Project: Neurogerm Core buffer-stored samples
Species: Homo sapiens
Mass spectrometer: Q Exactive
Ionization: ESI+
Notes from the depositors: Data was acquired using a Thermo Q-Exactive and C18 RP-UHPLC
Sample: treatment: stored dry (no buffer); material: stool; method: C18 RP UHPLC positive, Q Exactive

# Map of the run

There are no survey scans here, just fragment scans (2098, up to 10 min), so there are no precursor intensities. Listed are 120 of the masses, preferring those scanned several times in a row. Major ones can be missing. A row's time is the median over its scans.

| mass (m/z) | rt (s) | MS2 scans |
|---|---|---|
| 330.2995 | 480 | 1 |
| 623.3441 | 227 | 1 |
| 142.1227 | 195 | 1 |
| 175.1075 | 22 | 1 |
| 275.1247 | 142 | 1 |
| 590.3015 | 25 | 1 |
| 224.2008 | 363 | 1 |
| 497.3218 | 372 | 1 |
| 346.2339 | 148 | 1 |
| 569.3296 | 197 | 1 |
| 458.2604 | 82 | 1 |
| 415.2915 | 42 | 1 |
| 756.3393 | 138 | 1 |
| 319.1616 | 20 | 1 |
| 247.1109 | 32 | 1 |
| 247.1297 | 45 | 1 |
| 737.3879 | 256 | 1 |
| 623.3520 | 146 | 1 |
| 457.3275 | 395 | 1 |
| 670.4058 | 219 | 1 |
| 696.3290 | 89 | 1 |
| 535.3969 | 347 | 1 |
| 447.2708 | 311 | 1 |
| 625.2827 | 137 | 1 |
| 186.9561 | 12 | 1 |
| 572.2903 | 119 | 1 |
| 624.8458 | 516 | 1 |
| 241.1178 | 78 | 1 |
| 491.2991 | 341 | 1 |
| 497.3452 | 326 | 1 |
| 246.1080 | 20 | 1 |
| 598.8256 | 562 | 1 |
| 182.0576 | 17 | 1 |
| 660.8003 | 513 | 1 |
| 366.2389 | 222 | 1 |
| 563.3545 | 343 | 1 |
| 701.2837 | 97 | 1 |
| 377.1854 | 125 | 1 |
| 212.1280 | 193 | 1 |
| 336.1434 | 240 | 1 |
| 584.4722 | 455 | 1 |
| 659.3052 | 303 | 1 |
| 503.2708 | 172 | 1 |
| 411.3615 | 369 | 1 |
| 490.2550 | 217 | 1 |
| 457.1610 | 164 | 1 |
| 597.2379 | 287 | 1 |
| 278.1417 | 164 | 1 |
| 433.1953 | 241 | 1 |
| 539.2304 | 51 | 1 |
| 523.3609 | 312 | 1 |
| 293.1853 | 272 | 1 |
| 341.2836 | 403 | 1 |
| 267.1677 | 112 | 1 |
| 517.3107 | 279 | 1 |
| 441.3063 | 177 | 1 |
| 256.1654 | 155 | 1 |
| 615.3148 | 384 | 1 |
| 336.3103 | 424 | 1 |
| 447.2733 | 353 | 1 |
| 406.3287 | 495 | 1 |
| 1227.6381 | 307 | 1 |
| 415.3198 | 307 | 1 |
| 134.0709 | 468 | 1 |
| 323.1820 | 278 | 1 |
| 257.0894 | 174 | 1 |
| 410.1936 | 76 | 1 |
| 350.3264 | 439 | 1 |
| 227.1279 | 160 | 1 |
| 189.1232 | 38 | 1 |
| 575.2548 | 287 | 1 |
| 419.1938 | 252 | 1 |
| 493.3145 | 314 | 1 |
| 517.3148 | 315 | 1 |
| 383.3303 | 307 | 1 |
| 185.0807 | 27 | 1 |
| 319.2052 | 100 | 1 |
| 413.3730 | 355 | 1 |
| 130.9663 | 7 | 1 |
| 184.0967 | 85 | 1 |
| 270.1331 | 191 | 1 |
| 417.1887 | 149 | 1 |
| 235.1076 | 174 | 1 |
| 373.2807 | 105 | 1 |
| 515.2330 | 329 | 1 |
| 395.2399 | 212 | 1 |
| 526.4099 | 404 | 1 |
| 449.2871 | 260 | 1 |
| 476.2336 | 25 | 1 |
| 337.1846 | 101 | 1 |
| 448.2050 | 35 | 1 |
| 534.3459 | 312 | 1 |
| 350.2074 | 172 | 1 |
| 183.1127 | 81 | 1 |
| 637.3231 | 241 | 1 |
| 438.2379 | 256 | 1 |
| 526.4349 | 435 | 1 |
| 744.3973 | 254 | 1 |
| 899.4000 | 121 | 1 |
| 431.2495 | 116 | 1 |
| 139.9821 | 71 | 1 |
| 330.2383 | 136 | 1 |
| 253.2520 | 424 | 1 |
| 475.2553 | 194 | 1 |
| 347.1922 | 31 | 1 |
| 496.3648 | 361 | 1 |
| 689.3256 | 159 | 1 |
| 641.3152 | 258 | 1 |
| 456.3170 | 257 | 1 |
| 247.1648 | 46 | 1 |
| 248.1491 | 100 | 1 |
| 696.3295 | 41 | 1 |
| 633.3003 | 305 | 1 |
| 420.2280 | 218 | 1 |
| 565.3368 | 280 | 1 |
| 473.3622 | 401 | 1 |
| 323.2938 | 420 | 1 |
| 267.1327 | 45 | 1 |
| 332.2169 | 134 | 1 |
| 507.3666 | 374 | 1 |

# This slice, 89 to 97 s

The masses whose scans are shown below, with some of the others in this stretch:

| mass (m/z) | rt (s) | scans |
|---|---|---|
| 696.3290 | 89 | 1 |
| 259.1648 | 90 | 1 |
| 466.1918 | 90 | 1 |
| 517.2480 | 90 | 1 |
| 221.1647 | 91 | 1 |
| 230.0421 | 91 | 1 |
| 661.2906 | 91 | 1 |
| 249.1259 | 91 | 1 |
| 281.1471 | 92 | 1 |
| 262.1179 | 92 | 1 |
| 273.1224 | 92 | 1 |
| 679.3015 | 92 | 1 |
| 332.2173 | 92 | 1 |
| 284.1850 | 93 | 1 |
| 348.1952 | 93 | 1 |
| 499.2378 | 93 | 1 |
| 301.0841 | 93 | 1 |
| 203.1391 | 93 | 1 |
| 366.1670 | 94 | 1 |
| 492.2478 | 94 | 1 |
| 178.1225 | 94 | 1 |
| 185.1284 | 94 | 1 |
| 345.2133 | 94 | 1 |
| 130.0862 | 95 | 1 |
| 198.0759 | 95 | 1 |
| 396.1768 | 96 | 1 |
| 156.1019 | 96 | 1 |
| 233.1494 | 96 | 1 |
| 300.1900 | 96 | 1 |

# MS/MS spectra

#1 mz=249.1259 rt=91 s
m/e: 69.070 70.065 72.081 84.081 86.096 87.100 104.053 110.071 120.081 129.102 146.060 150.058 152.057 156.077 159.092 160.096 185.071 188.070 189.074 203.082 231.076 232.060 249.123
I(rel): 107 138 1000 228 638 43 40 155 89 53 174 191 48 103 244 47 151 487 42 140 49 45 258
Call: Likely formula C10H20N2O3S ([M+H]+, ion C10H21N2O3S+). Estimated probability 0.97. Likely class: Carboxylic acids and derivatives.
Annotated peaks:
  159.092 C10H11N2+
  150.058 C5H12NO2S+ loss of C5H9NO
  129.102 C6H13N2O+
  120.081 C8H10N+
  104.053 C4H10NS+
  86.096 C5H12N+
  84.081 C5H10N+
  72.081 C4H10N+
  70.065 C4H8N+
  69.070 C5H9+

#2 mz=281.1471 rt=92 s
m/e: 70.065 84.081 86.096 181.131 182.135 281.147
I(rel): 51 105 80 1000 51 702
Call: Likely formula C12H22N2O4 ([M+Na]+, ion C12H22N2NaO4+). This ion alone may not settle the call. Estimated probability 0.91.
Annotated peaks:
  281.147 C12H22N2NaO4+ (precursor)
  181.131 C8H18N2NaO+
  86.096 C5H12N+
  84.081 C5H10N+
  70.065 C4H8N+

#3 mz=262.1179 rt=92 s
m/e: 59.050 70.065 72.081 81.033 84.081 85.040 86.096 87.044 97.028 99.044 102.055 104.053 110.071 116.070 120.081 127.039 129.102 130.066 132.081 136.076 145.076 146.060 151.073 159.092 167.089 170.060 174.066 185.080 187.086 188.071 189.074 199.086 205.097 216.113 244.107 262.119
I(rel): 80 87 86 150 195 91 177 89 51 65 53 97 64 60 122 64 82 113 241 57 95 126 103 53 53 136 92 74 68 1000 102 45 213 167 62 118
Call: [M+H]+ of C13H15N3O3; a weak lead is Glycyl-tryptophan, NCC(=O)NC(Cc1c[nH]c2ccccc12)C(=O)O or something close to it. Estimated probability 0.57. Likely class: Carboxylic acids and derivatives.
Annotated peaks:
  262.119 C13H16N3O3+ (precursor)
  244.107 C13H14N3O2+ loss of H2O
  216.113 C12H14N3O+ loss of CH2O2
  205.097 C11H13N2O2+ loss of C2H3NO
  199.086 C12H11N2O+ loss of CH5NO2
  188.071 C11H10NO2+ loss of C2H6N2O
  187.086 C11H11N2O+ loss of C2H5NO2
  174.066 C9H8N3O+ loss of C4H8O2
  170.060 C11H8NO+ loss of C2H8N2O2
  159.092 C10H11N2+
  146.060 C9H8NO+
  145.076 C9H9N2+
  136.076 C8H10NO+
  132.081 C9H10N+
  130.066 C9H8N+
  127.039 C6H7O3+
  120.081 C8H10N+
  116.070 C5H10NO2+
  110.071 C5H8N3+
  102.055 C4H8NO2+
  99.044 C5H7O2+
  97.028 C5H5O2+
  87.044 C4H7O2+
  86.096 C5H12N+
  85.040 C3H5N2O+
  84.081 C5H10N+
  81.033 C5H5O+
  72.081 C4H10N+
  70.065 C4H8N+
  59.050 C3H7O+

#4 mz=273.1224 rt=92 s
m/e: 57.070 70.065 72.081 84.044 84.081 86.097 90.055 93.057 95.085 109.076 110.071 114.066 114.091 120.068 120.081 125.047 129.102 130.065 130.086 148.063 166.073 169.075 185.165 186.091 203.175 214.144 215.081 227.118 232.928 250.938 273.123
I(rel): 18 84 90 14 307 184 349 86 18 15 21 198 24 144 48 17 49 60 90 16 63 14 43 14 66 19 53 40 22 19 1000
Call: Precursor loses CH2O2 to 227.118. Fragments with one fitting formula: 130.065 C9H8N+, 120.081 C8H10N+, 110.071 C5H8N3+, 95.085 C7H11+, 90.055 C3H8NO2+, 86.097 C5H12N+, 84.081 C5H10N+, 72.081 C4H10N+, 70.065 C4H8N+, 57.070 C4H9+.

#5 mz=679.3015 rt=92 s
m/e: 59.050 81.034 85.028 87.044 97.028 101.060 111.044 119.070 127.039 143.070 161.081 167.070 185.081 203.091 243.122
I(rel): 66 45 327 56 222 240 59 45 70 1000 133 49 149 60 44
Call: Tentative composition C27H51O19+. This ion alone may not settle the call. Estimated probability 0.76.
Annotated peaks:
  243.122 C12H19O5+
  203.091 C9H15O5+
  185.081 C9H13O4+
  167.070 C9H11O3+
  161.081 C7H13O4+
  143.070 C7H11O3+
  127.039 C6H7O3+
  119.070 C5H11O3+
  111.044 C6H7O2+
  101.060 C5H9O2+
  97.028 C5H5O2+
  87.044 C4H7O2+
  85.028 C4H5O2+
  81.034 C5H5O+
  59.050 C3H7O+

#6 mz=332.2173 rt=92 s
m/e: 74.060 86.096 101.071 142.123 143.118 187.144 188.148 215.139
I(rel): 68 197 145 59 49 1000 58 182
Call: Likely formula C15H29N3O5 ([M+H]+, ion C15H30N3O5+). Estimated probability 0.99.
Possible structures for C15H29N3O5 [M+H]+ (probability):
  Thr-Leu-Val, CC(C)CC(NC(=O)C(N)C(C)O)C(=O)NC(C(=O)O)C(C)C: 0.16
  Thr-Ile-Val, CCC(C)C(NC(=O)C(N)C(C)O)C(=O)NC(C(=O)O)C(C)C: 0.11
  not listed: 0.73
Annotated peaks:
  215.139 C10H19N2O3+
  187.144 C9H19N2O2+
  143.118 C7H15N2O+
  142.123 C8H16NO+
  101.071 C4H9N2O+
  86.096 C5H12N+
  74.060 C3H8NO+

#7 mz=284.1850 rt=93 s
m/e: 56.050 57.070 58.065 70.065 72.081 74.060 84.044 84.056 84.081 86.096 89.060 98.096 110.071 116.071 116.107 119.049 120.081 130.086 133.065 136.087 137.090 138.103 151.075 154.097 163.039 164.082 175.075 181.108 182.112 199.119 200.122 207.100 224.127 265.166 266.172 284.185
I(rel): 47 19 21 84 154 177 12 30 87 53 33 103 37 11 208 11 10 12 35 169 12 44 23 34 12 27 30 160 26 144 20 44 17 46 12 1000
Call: Ion formula C15H26NO4+; adduct and structure open. Estimated probability 1.00.
Annotated peaks:
  284.185 C15H26NO4+ (precursor)
  265.166 C15H23NO3+•
  224.127 C12H18NO3+ loss of C3H8O
  151.075 C9H11O2+
  133.065 C9H9O+
  130.086 C6H12NO2+
  120.081 C8H10N+
  119.049 C8H7O+
  116.107 C6H14NO+
  116.071 C5H10NO2+
  98.096 C6H12N+
  86.096 C5H12N+
  84.081 C5H10N+
  84.044 C4H6NO+
  74.060 C3H8NO+
  72.081 C4H10N+
  70.065 C4H8N+
  58.065 C3H8N+
  57.070 C4H9+
  56.050 C3H6N+

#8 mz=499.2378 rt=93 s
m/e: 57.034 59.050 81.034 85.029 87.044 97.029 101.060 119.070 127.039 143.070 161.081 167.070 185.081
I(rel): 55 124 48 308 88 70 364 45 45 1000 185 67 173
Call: Ion formula C21H39O13+; adduct and structure open. Estimated probability 0.94.
Annotated peaks:
  185.081 C9H13O4+
  167.070 C9H11O3+
  161.081 C7H13O4+
  143.070 C7H11O3+
  127.039 C6H7O3+
  119.070 C5H11O3+
  101.060 C5H9O2+
  97.029 C5H5O2+
  87.044 C4H7O2+
  85.029 C4H5O2+
  81.034 C5H5O+
  59.050 C3H7O+
  57.034 C3H5O+

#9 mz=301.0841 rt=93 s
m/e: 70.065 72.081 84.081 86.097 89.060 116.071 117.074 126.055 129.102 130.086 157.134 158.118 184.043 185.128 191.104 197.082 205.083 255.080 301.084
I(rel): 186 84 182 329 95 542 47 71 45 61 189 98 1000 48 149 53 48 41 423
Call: Likely formula C12H16N2O5S ([M+H]+, ion C12H17N2O5S+). Estimated probability 0.74.
Annotated peaks:
  301.084 C12H17N2O5S+ (precursor)
  255.080 C11H15N2O3S+ loss of CH2O2
  185.128 C9H17N2O2+
  184.043 C8H10NO2S+
  130.086 C6H12NO2+
  129.102 C6H13N2O+
  126.055 C6H8NO2+
  116.071 C5H10NO2+
  89.060 C4H9O2+
  86.097 C5H12N+
  84.081 C5H10N+
  72.081 C4H10N+
  70.065 C4H8N+

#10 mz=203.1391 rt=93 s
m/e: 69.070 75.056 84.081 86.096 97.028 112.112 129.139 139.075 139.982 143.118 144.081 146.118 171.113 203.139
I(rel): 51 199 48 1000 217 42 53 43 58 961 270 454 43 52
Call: [M+H]+ of C9H18N2O3; a weak lead is methyl (2S)-2-[(2-aminoacetyl)amino]-4-methylpentanoate, COC(=O)C(CC(C)C)NC(=O)CN or something close to it. Estimated probability 0.62.
Annotated peaks:
  203.139 C9H19N2O3+ (precursor)
  171.113 C8H15N2O2+ loss of CH4O
  146.118 C7H16NO2+ loss of C2H3NO
  143.118 C7H15N2O+ loss of C2H4O2
  139.075 C8H11O2+
  129.139 C7H17N2+ loss of C2H2O3
  112.112 C7H14N+ loss of C2H5NO3
  97.028 C5H5O2+
  86.096 C5H12N+
  84.081 C5H10N+
  75.056 C2H7N2O+
  69.070 C5H9+

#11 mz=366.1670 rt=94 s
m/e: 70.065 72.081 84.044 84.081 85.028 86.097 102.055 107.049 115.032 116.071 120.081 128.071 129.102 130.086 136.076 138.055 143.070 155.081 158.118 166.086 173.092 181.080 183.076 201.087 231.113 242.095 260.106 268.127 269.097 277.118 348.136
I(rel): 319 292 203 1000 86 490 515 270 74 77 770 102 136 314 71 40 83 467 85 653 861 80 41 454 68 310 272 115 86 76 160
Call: [M+H]+ of C17H23N3O6; a weak lead is Glu-Ala-Phe, CC(NC(=O)C(N)CCC(=O)O)C(=O)NC(Cc1ccccc1)C(=O)O or something close to it. Estimated probability 0.52.
Possible structures for C17H23N3O6 [M+H]+ (probability):
  Glu-Ala-Phe, CC(NC(=O)C(N)CCC(=O)O)C(=O)NC(Cc1ccccc1)C(=O)O: 0.42
  not listed: 0.58
Annotated peaks:
  277.118 C14H17N2O4+ loss of C3H7NO2
  231.113 C13H15N2O2+
  201.087 C8H13N2O4+
  183.076 C8H11N2O3+
  173.092 C7H13N2O3+
  166.086 C9H12NO2+
  158.118 C8H16NO2+
  155.081 C7H11N2O2+
  143.070 C7H11O3+
  138.055 C7H8NO2+
  136.076 C8H10NO+
  130.086 C6H12NO2+
  129.102 C6H13N2O+
  128.071 C6H10NO2+
  120.081 C8H10N+
  116.071 C5H10NO2+
  107.049 C7H7O+
  102.055 C4H8NO2+
  86.097 C5H12N+
  85.028 C4H5O2+
  84.081 C5H10N+
  84.044 C4H6NO+
  72.081 C4H10N+
  70.065 C4H8N+

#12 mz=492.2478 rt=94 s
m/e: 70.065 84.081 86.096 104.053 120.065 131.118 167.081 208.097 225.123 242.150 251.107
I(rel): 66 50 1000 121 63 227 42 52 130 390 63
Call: Tentative composition C20H38N5O7S+. Estimated probability 0.58.
Annotated peaks:
  242.150 C11H20N3O3+
  225.123 C11H17N2O3+
  208.097 C11H14NO3+
  167.081 C8H11N2O2+
  131.118 C6H15N2O+
  120.065 C4H10NO3+
  104.053 C4H10NS+
  86.096 C5H12N+
  84.081 C5H10N+
  70.065 C4H8N+

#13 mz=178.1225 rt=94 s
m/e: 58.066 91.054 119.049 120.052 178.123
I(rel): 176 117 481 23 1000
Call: Ion formula C11H16NO+; adduct and structure open. Estimated probability 1.00.
Possible structures for C11H16NO [M]+ (probability):
  (3-formylphenyl)methyl-trimethylazanium, C[N+](C)(C)Cc1cccc(C=O)c1: 0.34
  (2-formylphenyl)methyl-trimethylazanium, C[N+](C)(C)Cc1ccccc1C=O: 0.27
  trimethyl(phenacyl)azanium, C[N+](C)(C)CC(=O)c1ccccc1: 0.16
  (4-formylphenyl)methyl-trimethylazanium, C[N+](C)(C)Cc1ccc(C=O)cc1: 0.04
  not listed: 0.19
Annotated peaks:
  178.123 C11H16NO+ (precursor)
  119.049 C8H7O+ loss of C3H9N
  91.054 C7H7+ loss of C4H9NO
  58.066 C3H8N+

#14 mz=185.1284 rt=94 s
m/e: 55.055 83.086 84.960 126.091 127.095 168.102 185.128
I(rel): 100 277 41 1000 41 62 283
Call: Ion formula C9H17N2O2+; adduct and structure open. Estimated probability 0.94.
Annotated peaks:
  185.128 C9H17N2O2+ (precursor)
  168.102 C9H14NO2+ loss of NH3
  126.091 C7H12NO+ loss of C2H5NO
  83.086 C6H11+
  55.055 C4H7+

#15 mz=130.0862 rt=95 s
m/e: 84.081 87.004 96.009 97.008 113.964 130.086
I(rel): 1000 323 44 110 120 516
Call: Likely formula C6H11NO2 ([M+H]+, ion C6H12NO2+). Estimated probability 0.96. Likely class: Carboxylic acids and derivatives.
Possible structures for C6H11NO2 [M+H]+ (probability):
  Pipecolic acid, O=C(O)C1CCCCN1: 0.48
  N-Methyl-L-proline, CN1CCCC1C(=O)O: 0.04
  not listed: 0.48
Annotated peaks:
  130.086 C6H12NO2+ (precursor)
  84.081 C5H10N+ loss of CH2O2

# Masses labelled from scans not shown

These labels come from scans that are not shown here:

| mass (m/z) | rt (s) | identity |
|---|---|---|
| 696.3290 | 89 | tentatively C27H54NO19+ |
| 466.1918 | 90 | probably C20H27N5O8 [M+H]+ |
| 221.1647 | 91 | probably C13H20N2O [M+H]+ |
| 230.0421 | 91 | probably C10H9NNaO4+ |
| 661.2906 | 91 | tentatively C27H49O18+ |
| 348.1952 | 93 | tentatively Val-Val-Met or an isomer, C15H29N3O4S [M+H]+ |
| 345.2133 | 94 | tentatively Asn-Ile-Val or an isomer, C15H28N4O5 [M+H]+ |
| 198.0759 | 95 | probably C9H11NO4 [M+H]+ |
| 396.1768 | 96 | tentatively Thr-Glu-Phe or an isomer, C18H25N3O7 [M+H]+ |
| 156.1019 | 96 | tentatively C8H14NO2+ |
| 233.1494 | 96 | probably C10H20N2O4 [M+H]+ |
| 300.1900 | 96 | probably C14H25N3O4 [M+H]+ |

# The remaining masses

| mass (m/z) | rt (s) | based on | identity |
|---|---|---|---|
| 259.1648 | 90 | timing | probably [M+H]+ of the molecule that gives 281.1471 (C12H22N2O4) |
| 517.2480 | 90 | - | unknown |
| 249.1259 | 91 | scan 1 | probably C10H20N2O3S [M+H]+ |
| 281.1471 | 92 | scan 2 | probably C12H22N2O4 [M+Na]+ |
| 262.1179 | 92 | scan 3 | tentatively Glycyl-tryptophan or an isomer, C13H15N3O3 [M+H]+ |
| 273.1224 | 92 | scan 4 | unknown |
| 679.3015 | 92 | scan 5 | tentatively C27H51O19+ |
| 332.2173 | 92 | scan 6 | probably C15H29N3O5 [M+H]+ |
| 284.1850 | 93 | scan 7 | C15H26NO4+ |
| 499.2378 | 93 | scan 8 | C21H39O13+ |
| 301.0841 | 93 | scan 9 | probably C12H16N2O5S [M+H]+ |
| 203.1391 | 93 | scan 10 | tentatively methyl (2S)-2-[(2-aminoacetyl)amino]-4-methylpentanoate or an isomer, C9H18N2O3 [M+H]+ |
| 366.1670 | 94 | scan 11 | tentatively Glu-Ala-Phe or an isomer, C17H23N3O6 [M+H]+ |
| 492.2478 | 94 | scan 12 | tentatively C20H38N5O7S+ |
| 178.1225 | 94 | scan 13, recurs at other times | C11H16NO+ (perhaps background, or a peak's tail) |
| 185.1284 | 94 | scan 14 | C9H17N2O2+ |
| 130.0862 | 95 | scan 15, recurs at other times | probably C6H11NO2 [M+H]+ (perhaps background, or a peak's tail) |

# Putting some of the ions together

- At 92 s, 2 masses probably come from one molecule, C12H22N2O4: 281.1471 [M+Na]+ and 259.1648 [M+H]+.